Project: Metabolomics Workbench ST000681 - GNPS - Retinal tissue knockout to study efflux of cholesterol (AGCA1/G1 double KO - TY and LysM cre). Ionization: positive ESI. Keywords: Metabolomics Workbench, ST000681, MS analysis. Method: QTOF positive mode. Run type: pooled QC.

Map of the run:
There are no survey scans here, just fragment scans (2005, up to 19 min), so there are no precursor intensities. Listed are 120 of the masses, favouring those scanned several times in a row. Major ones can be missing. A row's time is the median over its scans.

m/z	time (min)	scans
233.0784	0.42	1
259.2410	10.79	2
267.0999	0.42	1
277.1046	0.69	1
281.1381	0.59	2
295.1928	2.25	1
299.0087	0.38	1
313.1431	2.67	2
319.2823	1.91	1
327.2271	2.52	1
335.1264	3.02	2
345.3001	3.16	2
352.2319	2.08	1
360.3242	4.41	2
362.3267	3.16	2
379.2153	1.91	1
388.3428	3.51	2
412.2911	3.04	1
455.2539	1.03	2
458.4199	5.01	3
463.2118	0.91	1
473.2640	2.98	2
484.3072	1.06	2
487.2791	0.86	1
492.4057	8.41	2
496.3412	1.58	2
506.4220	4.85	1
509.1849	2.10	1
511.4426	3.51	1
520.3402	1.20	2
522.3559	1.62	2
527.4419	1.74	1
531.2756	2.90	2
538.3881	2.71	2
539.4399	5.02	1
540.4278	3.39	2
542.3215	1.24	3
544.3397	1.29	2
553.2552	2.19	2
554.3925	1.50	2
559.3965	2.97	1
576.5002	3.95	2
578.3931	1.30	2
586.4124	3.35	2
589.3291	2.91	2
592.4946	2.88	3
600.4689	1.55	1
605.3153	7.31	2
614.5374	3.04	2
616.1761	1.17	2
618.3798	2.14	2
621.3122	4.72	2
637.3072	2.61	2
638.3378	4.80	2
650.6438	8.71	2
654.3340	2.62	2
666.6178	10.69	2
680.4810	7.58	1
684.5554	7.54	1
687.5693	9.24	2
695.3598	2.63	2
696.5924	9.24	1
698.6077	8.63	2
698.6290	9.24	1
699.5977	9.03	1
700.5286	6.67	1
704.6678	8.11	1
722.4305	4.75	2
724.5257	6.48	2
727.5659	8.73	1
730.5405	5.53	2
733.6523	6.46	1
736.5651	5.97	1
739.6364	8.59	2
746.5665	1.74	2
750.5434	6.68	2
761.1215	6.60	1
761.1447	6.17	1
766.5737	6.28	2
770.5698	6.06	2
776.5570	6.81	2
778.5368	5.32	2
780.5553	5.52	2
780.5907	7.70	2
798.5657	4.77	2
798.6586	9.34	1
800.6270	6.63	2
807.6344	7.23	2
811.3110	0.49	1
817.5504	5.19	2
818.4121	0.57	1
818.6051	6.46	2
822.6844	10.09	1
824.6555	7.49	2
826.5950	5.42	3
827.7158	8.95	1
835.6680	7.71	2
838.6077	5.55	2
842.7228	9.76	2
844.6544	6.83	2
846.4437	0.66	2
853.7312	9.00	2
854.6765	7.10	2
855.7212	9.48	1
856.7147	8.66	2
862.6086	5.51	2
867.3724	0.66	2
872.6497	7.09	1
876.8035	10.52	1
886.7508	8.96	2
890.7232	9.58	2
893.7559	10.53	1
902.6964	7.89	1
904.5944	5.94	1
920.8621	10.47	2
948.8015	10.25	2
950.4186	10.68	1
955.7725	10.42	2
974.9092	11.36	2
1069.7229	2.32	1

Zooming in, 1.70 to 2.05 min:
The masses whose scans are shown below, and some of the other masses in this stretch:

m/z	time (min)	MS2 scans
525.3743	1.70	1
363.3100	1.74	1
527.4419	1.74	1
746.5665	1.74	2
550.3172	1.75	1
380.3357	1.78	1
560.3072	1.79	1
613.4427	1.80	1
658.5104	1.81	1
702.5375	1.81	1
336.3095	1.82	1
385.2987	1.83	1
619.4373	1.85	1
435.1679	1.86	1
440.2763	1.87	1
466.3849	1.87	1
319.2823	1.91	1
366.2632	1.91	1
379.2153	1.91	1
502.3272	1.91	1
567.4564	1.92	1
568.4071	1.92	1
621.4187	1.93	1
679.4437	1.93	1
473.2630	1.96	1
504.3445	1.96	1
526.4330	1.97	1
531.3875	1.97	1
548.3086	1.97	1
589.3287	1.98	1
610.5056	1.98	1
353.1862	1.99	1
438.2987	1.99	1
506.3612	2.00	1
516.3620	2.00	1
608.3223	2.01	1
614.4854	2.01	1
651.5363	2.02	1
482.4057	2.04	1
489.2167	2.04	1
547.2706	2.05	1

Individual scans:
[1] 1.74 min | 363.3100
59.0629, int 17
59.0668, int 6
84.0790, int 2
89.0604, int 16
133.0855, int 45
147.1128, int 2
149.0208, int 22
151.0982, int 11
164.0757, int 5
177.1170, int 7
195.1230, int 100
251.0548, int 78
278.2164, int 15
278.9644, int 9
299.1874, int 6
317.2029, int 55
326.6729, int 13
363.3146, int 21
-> [M+H]+ of C20H42O5; a weak lead is 3,6,9,12-Tetraoxatetracosan-1-ol, CCCCCCCCCCCCOCCOCCOCCOCCO or something close to it.

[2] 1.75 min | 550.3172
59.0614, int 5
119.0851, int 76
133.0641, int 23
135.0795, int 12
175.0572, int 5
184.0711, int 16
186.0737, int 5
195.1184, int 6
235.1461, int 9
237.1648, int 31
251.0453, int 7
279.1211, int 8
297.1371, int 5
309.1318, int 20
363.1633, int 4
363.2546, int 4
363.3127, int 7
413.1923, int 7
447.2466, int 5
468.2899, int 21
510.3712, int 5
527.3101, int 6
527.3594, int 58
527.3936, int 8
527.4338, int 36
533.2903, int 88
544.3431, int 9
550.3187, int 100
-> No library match. No formula scored well. Mass differences fit NH3 to 533.2903. Small ions: 119.0851 C9H11+.

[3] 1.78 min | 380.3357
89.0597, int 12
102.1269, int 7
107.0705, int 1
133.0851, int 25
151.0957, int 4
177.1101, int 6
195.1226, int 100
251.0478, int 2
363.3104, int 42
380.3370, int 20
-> Appears at about the same time as scan 1, and together they fit one molecule, C20H42O5, as [M+H]+ there and [M+NH4]+ here. Likely 3,6,9,12-Tetraoxatetracosan-1-ol, CCCCCCCCCCCCOCCOCCOCCOCCO or a close isomer (C20H42O5, [M+NH4]+).

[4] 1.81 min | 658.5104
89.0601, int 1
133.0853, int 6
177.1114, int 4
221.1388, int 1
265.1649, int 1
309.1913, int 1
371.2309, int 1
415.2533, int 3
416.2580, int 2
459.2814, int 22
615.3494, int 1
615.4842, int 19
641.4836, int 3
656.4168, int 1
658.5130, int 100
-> Ion formula probably C33H72NO11+.
Candidates for C33H68O11 [M+NH4]+, with the chance of each:
CCCCCCCCCCCC(C)OCCOCCOCCOCCOCCOCCOCCOCCOCCOCCO: 28%
C13-Alcohol-10-ethoxylate, CCCCCCCCCCCCCOCCOCCOCCOCCOCCOCCOCCOCCOCCOCCO: 10%
none of these: 62%

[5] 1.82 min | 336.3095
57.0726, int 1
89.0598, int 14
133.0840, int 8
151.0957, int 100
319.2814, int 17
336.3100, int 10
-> Likely Triethylene Glycol Monododecyl Ether, CCCCCCCCCCCCOCCOCCOCCO or a close isomer (C18H38O4, [M+NH4]+). Class: Organooxygen compounds.

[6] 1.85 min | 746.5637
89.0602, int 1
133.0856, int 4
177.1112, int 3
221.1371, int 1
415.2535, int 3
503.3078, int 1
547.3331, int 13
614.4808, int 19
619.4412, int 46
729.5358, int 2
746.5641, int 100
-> Ion formula probably C37H80NO13+. This spectrum alone may not be enough to confirm it.

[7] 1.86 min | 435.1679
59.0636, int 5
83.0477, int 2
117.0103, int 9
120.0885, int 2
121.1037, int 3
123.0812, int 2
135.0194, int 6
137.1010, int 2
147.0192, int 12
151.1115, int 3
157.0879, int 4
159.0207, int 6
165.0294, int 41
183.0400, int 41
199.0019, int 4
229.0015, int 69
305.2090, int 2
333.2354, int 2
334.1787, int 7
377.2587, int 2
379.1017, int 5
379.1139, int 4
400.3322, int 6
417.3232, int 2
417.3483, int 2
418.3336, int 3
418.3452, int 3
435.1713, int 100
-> Ion C19H33O7P2+, likely [M+H]+ of C19H32O7P2; structure open.

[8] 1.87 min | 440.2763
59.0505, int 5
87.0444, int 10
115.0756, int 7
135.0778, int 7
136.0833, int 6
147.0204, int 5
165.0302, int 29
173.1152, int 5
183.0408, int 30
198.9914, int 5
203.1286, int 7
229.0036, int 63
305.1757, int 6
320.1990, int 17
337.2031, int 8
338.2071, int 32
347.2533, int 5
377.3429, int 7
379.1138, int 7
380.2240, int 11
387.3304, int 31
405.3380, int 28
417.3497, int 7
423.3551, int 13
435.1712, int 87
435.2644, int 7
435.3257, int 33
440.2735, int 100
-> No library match. No formula scored well. Small ions: 115.0756 C6H11O2+, 87.0444 C4H7O2+.

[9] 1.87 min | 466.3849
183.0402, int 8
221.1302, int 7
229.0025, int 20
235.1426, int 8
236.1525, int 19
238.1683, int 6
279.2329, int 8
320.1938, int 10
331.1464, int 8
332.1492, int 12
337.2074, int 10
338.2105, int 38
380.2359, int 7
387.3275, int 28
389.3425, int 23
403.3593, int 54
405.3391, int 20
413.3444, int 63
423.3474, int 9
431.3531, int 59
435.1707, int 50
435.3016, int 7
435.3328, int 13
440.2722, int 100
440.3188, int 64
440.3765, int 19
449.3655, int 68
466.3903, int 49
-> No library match. No formula scored well.

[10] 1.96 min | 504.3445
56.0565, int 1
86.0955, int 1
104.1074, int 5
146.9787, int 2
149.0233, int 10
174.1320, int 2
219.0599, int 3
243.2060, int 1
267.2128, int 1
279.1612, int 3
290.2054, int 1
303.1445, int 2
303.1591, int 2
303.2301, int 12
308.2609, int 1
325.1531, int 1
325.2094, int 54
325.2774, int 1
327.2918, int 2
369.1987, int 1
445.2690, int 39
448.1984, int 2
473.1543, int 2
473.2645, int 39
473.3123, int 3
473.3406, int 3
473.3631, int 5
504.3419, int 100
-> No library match. No formula scored well. Mass differences fit C3H9N to 445.2690. Small ions: 104.1074 C5H14NO+.

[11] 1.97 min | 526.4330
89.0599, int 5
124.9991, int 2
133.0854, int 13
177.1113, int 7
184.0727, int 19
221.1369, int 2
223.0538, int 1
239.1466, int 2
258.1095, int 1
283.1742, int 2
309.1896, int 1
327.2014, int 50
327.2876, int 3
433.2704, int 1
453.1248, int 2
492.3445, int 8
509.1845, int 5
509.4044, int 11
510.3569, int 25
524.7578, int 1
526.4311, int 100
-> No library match. No formula scored well. Mass differences fit NH3 to 509.4044. Small ions: 89.0599 C4H9O2+.

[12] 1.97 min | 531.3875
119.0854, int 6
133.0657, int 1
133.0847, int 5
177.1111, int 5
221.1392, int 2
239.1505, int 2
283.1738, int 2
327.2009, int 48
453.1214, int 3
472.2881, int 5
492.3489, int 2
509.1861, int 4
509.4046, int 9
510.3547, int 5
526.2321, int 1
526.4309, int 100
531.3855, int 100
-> Ion formula probably C27H56NaO8+. Another ion of the same compound would help confirm this.

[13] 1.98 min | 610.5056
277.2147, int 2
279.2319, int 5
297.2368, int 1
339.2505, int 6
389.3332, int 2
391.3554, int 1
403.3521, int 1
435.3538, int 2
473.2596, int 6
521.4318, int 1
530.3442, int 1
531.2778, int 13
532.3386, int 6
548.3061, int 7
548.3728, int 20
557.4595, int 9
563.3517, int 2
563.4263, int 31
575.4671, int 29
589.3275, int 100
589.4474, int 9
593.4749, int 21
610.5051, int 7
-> Ion formula probably C36H68NO6+. Some main peaks are unassigned, so the spectrum may be mixed.

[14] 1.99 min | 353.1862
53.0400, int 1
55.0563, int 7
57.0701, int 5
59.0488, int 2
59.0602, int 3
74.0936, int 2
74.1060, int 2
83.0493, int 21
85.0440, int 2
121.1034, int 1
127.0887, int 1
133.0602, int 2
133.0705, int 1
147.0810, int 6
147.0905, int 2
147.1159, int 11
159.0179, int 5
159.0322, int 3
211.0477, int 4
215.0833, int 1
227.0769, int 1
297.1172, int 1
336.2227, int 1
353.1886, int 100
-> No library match. No formula scored well. Small ions: 147.1159 C11H15+, 59.0602 C2H7N2+, 59.0488 C3H7O+, 57.0701 C4H9+.

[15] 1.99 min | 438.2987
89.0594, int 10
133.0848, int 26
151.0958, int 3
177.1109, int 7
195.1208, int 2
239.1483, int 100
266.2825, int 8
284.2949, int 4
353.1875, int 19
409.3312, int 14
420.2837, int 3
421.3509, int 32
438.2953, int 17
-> Ion formula probably C21H45NO6P+.

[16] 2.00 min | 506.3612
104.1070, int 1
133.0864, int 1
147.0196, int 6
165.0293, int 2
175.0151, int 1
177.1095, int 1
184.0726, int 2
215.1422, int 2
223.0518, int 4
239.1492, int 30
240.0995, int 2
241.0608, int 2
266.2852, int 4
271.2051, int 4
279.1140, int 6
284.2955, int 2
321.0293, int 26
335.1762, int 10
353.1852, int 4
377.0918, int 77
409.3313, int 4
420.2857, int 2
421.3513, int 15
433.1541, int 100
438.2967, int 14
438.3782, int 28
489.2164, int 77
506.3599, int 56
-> Ion formula probably C26H53NO6P+. Some main peaks are unassigned, so the spectrum may be mixed.

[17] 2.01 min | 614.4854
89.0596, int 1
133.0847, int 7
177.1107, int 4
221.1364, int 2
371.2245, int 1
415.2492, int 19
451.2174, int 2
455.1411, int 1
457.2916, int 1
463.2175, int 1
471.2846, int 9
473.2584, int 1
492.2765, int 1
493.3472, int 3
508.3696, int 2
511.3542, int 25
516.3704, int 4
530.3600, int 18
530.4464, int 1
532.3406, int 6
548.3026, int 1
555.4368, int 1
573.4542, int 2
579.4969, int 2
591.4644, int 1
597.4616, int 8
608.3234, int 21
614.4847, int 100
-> Ion formula probably C31H68NO10+.

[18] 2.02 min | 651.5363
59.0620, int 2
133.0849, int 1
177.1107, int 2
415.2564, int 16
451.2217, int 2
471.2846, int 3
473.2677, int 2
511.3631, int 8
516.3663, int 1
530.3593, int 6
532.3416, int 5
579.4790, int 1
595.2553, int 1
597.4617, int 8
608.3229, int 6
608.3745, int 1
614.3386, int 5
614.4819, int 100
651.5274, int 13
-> Ion formula probably C38H71N2O6+. Another ion of the same compound would help confirm this. Some main peaks are unassigned, so the spectrum may be mixed.

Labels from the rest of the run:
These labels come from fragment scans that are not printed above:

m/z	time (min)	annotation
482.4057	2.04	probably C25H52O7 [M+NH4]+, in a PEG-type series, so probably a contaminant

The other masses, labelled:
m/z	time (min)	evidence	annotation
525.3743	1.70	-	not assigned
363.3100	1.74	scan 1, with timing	probably [M+H]+ of the molecule that gives 380.3357 (likely 3,6,9,12-Tetraoxatetracosan-1-ol or an isomer), usually a lab contaminant
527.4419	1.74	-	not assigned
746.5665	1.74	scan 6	tentatively C37H80NO13+
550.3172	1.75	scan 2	not assigned
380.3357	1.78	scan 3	likely 3,6,9,12-Tetraoxatetracosan-1-ol or an isomer, C20H42O5 [M+NH4]+, usually a lab contaminant
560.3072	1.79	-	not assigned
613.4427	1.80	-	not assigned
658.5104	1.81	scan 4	tentatively C33H72NO11+
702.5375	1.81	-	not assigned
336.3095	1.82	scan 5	likely Triethylene Glycol Monododecyl Ether or an isomer, C18H38O4 [M+NH4]+, usually a lab contaminant
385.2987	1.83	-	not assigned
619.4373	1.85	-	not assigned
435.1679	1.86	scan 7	probably C19H32O7P2 [M+H]+
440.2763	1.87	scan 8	not assigned
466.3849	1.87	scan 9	not assigned
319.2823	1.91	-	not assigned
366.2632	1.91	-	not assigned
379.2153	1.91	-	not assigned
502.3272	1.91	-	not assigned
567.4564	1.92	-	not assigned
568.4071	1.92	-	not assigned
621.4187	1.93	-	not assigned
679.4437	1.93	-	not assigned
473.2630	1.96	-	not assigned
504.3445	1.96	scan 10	not assigned
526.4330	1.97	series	likely an ethoxylated polymer, one of a series with steps of C2H4O
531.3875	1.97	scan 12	tentatively C27H56NaO8+
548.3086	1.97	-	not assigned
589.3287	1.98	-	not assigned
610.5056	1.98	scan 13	tentatively C36H68NO6+ (the spectrum may be mixed)
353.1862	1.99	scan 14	not assigned
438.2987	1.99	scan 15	tentatively C21H45NO6P+
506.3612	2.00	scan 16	tentatively C26H53NO6P+ (the spectrum may be mixed)
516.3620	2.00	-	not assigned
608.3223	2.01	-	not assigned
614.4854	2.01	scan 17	tentatively C31H68NO10+
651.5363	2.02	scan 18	tentatively C38H71N2O6+ (the spectrum may be mixed)
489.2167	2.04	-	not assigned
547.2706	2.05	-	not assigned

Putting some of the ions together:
- At 1.78 min, 2 masses probably come from one molecule, likely 3,6,9,12-Tetraoxatetracosan-1-ol or an isomer (C20H42O5), usually a lab contaminant: 380.3357 [M+NH4]+ and 363.3100 [M+H]+.